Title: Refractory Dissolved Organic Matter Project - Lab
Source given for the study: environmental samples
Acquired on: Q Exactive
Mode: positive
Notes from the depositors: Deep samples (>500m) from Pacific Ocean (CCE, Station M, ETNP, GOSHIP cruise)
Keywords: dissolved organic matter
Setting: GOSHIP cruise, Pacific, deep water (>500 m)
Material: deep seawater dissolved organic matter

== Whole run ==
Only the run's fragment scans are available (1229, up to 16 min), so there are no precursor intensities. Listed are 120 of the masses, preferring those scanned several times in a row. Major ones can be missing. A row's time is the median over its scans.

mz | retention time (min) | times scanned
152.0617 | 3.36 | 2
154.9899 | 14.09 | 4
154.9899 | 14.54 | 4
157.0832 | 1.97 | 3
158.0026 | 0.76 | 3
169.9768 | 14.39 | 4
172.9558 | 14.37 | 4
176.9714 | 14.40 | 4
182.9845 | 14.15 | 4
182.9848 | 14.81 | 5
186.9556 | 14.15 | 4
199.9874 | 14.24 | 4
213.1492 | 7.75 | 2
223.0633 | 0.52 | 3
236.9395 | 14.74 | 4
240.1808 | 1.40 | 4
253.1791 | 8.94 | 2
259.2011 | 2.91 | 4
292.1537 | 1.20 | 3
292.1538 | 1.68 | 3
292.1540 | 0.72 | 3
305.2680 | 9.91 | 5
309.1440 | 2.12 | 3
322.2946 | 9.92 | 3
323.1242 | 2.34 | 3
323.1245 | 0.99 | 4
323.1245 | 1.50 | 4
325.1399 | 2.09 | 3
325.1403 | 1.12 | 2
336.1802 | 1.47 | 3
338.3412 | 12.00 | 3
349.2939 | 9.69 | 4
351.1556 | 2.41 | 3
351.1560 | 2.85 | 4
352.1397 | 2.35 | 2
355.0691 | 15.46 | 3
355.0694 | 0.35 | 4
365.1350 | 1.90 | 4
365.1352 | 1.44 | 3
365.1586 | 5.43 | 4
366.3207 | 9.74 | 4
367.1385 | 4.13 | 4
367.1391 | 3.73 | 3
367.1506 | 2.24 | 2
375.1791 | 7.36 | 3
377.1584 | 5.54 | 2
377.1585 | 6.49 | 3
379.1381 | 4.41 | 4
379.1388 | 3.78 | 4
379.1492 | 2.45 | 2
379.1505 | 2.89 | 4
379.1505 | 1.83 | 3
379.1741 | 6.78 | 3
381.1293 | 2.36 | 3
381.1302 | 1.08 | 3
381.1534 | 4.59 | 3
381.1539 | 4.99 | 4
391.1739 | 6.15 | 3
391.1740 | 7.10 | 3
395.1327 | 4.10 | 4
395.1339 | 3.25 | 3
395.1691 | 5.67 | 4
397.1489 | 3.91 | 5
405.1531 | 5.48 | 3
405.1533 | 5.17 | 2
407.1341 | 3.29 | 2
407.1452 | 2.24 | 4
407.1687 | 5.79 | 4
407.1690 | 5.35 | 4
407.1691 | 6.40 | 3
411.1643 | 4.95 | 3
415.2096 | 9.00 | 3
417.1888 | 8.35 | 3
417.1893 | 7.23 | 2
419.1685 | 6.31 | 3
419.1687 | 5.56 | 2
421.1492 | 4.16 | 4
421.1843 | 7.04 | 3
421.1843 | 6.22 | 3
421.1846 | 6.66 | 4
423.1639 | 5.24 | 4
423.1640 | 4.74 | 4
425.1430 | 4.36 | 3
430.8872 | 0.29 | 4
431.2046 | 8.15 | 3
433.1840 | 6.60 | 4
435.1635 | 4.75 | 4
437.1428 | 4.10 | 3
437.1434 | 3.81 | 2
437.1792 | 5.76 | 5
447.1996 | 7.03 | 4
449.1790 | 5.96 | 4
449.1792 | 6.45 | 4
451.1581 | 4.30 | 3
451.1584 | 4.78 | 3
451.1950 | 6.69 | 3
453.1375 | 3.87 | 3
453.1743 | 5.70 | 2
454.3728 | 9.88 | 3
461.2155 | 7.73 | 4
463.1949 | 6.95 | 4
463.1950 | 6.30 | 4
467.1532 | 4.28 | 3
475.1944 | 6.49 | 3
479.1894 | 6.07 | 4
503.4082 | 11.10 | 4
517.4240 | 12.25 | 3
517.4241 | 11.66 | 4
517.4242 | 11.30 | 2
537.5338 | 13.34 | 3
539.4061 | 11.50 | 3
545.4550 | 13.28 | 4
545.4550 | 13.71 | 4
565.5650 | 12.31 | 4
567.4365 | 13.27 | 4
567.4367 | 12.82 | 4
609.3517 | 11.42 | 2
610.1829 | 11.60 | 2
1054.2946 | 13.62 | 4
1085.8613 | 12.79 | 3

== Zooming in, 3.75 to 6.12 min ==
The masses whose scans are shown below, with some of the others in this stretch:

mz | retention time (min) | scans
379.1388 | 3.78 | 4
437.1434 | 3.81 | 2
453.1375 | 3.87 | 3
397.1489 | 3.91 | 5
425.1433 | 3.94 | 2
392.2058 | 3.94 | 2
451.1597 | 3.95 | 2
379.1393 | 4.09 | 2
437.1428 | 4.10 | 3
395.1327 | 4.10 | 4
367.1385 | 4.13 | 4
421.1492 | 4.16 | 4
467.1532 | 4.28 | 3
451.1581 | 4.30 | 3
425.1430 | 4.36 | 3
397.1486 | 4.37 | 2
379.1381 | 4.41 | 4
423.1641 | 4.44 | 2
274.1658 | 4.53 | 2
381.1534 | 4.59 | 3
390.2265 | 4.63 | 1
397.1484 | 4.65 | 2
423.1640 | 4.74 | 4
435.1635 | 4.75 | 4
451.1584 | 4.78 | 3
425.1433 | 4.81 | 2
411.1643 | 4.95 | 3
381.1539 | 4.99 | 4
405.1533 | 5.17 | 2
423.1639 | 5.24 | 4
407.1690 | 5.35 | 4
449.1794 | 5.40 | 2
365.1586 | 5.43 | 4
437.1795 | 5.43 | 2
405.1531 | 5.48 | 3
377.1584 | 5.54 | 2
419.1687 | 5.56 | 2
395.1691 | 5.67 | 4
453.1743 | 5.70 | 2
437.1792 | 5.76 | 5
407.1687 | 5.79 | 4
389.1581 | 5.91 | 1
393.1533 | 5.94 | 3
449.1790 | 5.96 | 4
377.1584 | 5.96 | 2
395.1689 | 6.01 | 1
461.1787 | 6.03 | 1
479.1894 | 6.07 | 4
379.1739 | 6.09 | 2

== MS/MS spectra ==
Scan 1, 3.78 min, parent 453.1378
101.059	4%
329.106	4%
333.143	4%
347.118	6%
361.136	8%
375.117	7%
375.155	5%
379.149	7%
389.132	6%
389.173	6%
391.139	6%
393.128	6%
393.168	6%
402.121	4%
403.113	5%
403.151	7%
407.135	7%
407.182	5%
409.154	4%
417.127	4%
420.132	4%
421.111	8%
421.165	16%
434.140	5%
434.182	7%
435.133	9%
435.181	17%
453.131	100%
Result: Neutral losses: CH4O to 421.111. By mass alone: 101.059 C5H9O2+. Formula: undetermined. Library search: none.

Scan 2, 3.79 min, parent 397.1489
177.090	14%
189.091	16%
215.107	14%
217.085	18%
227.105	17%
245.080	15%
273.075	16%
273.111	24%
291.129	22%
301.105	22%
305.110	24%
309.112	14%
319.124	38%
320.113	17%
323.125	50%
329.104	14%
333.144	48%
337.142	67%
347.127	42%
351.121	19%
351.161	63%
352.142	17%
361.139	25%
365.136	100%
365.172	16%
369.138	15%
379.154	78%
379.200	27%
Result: Reads as metal adduct ion. (p = 0.71)

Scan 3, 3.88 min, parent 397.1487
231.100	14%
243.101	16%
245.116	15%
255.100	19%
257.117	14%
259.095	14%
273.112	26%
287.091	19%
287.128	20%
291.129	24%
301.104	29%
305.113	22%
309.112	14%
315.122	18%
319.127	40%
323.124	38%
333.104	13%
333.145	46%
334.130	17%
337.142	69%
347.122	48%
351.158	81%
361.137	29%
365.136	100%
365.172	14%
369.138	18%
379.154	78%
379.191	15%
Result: Reads as metal adduct ion. (p = 0.71)

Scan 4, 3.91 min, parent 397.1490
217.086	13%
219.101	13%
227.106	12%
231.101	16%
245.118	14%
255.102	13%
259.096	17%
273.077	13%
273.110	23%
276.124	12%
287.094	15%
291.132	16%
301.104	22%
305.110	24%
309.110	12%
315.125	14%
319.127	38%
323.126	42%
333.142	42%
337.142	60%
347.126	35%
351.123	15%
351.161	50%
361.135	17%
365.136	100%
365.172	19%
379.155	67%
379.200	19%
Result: Reads as metal adduct ion. (p = 0.71)

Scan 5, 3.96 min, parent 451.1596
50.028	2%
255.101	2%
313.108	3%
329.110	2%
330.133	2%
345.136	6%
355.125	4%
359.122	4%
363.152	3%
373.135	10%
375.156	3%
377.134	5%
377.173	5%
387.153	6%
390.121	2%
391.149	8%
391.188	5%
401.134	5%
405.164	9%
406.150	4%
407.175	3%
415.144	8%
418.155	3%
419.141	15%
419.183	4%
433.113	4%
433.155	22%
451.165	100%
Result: Formula: undetermined. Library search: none.

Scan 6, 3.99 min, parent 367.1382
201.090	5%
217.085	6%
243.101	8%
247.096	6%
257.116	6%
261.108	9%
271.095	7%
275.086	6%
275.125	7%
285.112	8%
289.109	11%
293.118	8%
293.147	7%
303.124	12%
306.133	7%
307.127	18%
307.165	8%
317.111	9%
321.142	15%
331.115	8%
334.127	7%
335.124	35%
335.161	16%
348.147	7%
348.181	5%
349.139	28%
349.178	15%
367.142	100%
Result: Neutral losses: 2 H2O to 331.115. Formula: undetermined. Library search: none.

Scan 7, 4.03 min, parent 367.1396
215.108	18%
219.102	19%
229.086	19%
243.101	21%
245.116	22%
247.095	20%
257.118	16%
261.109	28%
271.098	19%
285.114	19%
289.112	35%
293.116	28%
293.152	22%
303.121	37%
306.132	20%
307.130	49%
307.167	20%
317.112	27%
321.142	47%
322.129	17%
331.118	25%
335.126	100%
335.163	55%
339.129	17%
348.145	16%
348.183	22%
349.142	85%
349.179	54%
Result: Neutral losses: 2 H2O to 331.118. Formula: undetermined. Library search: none.

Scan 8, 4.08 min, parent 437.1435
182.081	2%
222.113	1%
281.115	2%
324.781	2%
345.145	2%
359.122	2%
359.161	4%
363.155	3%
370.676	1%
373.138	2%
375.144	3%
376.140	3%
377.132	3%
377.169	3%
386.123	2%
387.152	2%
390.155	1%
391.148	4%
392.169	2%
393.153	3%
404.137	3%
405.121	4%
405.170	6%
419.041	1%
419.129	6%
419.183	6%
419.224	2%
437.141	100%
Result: Ion formula C21H25O10+; adduct and structure open. This scan alone may not settle the call.

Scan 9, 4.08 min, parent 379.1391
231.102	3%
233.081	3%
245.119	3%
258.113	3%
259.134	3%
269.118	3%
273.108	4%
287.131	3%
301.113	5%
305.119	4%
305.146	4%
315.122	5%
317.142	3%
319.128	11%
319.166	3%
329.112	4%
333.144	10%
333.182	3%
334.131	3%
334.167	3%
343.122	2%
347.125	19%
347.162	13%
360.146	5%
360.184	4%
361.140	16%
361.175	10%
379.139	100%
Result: Neutral losses: CH2O2 + H2O to 315.122, C6H10O4 to 233.081. Formula: undetermined. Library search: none.

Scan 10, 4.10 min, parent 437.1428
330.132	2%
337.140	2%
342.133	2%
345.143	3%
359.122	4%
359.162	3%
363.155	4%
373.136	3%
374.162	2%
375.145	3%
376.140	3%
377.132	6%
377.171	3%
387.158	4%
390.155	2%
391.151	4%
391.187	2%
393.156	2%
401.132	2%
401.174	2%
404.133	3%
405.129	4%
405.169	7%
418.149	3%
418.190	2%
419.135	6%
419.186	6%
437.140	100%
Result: Ion formula C21H25O10+; adduct and structure open. This scan alone may not settle the call.

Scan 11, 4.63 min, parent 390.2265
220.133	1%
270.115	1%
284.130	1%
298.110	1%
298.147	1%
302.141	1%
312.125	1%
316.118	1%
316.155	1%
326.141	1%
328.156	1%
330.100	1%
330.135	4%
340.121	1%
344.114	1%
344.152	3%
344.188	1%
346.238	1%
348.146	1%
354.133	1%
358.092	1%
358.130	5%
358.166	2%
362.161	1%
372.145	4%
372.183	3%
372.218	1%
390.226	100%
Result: Likely calcium adduct ion: CaC16H36N3O5+. (p = 0.53)

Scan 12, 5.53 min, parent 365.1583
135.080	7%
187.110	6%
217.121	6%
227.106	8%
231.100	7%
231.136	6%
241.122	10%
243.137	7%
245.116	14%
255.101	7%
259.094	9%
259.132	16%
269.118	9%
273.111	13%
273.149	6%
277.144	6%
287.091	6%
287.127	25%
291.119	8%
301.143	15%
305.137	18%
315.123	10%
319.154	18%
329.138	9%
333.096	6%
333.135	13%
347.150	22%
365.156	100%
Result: Ion C19H25O7+, likely [M+H]+ of C19H24O7; structure open. (p = 0.94).
Annotated peaks: 365.156: precursor | 305.137: C17H21O5+ loss of C2H4O2 | 301.143: C18H21O4+ loss of CH2O2 + H2O | 287.127: C17H19O4+ loss of C2H6O3 | 273.111: C16H17O4+ loss of C3H8O3 | 259.132: C16H19O3+ loss of C3H6O4 | 255.101: C16H15O3+ | 245.116: C15H17O3+ loss of C4H8O4 | 243.137: C16H19O2+ loss of C3H6O5 | 241.122: C16H17O2+ loss of C3H8O5 | 231.136: C15H19O2+ loss of C4H6O5 | 231.100: C14H15O3+ loss of C5H10O4 | 227.106: C15H15O2+ loss of C4H10O5 | 217.121: C14H17O2+ loss of C5H8O5 | 187.110: C13H15O+ loss of C6H10O6 | 135.080: C9H11O+

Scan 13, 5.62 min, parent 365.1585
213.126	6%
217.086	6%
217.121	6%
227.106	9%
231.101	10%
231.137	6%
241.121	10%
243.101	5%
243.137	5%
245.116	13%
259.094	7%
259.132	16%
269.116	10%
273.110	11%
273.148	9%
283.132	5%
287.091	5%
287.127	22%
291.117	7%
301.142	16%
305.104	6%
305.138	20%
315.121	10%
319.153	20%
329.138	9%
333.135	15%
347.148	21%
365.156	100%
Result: Ion C19H25O7+, likely [M+H]+ of C19H24O7; structure open. (p = 0.95).
Annotated peaks: 365.156: precursor | 329.138: C19H21O5+ loss of 2 H2O | 319.153: C18H23O5+ loss of CH2O2 | 315.121: C18H19O5+ | 301.142: C18H21O4+ loss of CH2O2 + H2O | 287.127: C17H19O4+ loss of C2H6O3 | 283.132: C18H19O3+ | 273.148: C17H21O3+ loss of C2H4O4 | 269.116: C17H17O3+ | 259.132: C16H19O3+ loss of C3H6O4 | 245.116: C15H17O3+ loss of C4H8O4 | 243.137: C16H19O2+ loss of C3H6O5 | 243.101: C15H15O3+ loss of C4H10O4 | 241.121: C16H17O2+ loss of C3H8O5 | 231.137: C15H19O2+ loss of C4H6O5 | 231.101: C14H15O3+ loss of C5H10O4 | 227.106: C15H15O2+ loss of C4H10O5 | 217.121: C14H17O2+ loss of C5H8O5 | 217.086: C13H13O3+ loss of C6H12O4 | 213.126: C15H17O+ loss of C4H8O6

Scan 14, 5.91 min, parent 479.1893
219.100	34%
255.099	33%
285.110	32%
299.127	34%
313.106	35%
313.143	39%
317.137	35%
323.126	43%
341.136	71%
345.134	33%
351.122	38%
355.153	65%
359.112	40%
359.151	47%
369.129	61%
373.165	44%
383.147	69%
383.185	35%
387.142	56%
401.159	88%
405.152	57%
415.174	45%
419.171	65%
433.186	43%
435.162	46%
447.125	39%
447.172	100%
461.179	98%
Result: Ion formula C24H31O10+; adduct and structure open. This scan alone may not settle the call. (p = 0.94).
Annotated peaks: 461.179: C24H29O9+ loss of H2O | 435.162: C22H27O9+ loss of C2H4O | 415.174: C23H27O7+ loss of CH2O2 + H2O | 405.152: C21H25O8+ loss of C3H6O2 | 401.159: C22H25O7+ loss of C2H6O3 | 387.142: C21H23O7+ loss of C3H8O3 | 383.147: C22H23O6+ | 355.153: C21H23O5+ loss of C3H8O5 | 351.122: C21H19O5+ | 341.136: C20H21O5+ loss of C4H10O5 | 317.137: C18H21O5+ loss of C6H10O5 | 313.143: C19H21O4+ loss of C5H10O6 | 313.106: C18H17O5+ loss of C6H14O5 | 299.127: C18H19O4+ loss of C6H12O6 | 285.110: C17H17O4+ loss of C7H14O6 | 219.100: C13H15O3+

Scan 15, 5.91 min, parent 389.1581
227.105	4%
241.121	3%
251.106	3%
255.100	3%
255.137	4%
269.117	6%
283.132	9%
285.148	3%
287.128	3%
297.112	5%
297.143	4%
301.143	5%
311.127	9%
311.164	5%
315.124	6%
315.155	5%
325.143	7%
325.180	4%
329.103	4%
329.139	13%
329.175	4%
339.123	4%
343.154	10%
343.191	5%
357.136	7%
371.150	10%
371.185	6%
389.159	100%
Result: Ion formula C21H25O7+; adduct and structure open. May be an in-source fragment.

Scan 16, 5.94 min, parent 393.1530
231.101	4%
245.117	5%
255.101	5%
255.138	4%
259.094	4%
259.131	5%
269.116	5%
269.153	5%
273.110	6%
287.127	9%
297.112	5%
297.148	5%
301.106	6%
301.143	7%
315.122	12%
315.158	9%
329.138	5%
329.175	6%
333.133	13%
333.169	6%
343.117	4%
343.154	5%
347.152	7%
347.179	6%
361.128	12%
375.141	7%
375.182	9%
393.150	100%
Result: Neutral losses: H2O to 375.141, C6H10O5 to 231.101. Formula: undetermined. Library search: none.

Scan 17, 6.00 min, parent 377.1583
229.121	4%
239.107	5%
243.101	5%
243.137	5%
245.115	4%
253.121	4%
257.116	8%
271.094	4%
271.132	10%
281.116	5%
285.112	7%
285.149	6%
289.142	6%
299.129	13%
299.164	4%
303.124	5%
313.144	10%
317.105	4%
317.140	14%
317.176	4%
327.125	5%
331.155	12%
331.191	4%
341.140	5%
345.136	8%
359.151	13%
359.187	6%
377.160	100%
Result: Neutral losses: C5H8O4 to 245.115. Formula: undetermined. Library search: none.

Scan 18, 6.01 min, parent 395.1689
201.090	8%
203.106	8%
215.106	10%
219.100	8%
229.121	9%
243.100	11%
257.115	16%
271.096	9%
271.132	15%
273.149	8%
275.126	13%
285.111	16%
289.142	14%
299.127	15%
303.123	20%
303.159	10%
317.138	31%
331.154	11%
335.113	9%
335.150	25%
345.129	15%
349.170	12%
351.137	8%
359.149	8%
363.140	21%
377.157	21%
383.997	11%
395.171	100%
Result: Neutral losses: H2O to 377.157, C6H12O6 to 215.106. Formula: undetermined. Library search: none.

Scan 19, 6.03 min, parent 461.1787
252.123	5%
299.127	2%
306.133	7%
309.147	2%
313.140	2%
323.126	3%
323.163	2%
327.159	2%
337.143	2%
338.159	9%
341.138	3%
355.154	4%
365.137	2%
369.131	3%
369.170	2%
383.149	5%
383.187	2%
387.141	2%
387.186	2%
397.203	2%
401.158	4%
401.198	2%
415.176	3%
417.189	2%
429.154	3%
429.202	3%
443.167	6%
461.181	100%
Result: Neutral losses: H2O to 443.167, C2H4O2 to 401.158. Formula: undetermined. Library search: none.

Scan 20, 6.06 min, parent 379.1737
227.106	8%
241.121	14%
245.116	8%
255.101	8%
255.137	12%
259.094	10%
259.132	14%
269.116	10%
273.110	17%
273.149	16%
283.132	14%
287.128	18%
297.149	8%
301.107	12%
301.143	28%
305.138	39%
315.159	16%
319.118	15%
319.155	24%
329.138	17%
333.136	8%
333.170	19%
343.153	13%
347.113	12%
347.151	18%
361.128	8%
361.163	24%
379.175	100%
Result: Ion C20H27O7+, likely [M+H]+ of C20H26O7; structure open.

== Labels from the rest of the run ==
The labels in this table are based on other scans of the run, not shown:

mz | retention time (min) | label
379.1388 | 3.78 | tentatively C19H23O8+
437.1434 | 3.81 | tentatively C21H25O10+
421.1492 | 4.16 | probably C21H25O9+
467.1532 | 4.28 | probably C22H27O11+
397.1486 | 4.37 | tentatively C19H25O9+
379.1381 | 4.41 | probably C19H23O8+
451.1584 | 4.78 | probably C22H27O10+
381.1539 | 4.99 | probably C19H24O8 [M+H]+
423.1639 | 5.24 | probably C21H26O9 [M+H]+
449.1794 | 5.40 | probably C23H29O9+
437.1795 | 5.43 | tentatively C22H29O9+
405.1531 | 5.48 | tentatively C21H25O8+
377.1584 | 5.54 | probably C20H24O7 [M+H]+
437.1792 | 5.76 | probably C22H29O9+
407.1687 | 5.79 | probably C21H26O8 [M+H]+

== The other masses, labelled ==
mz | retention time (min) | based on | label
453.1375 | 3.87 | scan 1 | unknown
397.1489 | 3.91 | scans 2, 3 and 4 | probably a metal adduct ion
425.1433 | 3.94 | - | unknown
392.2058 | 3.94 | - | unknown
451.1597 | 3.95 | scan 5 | unknown
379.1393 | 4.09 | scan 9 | unknown
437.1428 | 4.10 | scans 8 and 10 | probably C21H25O10+
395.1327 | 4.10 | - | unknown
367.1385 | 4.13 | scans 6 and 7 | unknown
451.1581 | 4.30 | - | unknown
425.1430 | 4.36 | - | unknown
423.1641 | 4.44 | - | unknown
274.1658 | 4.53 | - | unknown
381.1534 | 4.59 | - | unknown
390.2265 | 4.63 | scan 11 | probably a calcium adduct ion
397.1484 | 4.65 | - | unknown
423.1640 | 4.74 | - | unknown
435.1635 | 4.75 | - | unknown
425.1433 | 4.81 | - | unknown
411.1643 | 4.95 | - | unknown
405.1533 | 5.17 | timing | probably [M+H-H2O]+ of the molecule that gives 423.1639 (C21H26O9)
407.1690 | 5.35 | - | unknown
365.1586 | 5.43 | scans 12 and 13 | probably C19H24O7 [M+H]+
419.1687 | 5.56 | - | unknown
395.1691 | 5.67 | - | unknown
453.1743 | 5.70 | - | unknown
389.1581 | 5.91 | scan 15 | probably C21H25O7+
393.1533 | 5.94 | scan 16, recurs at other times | unknown (perhaps background, or a peak's tail)
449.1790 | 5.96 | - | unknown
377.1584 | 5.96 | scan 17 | unknown
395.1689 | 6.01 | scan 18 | unknown
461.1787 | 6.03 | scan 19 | unknown
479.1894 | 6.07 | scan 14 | probably C24H31O10+
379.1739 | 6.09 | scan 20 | probably C20H26O7 [M+H]+

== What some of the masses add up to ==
- At 5.24 min, 2 masses probably come from one molecule, C21H26O9: 423.1639 [M+H]+ and 405.1533 [M+H-H2O]+.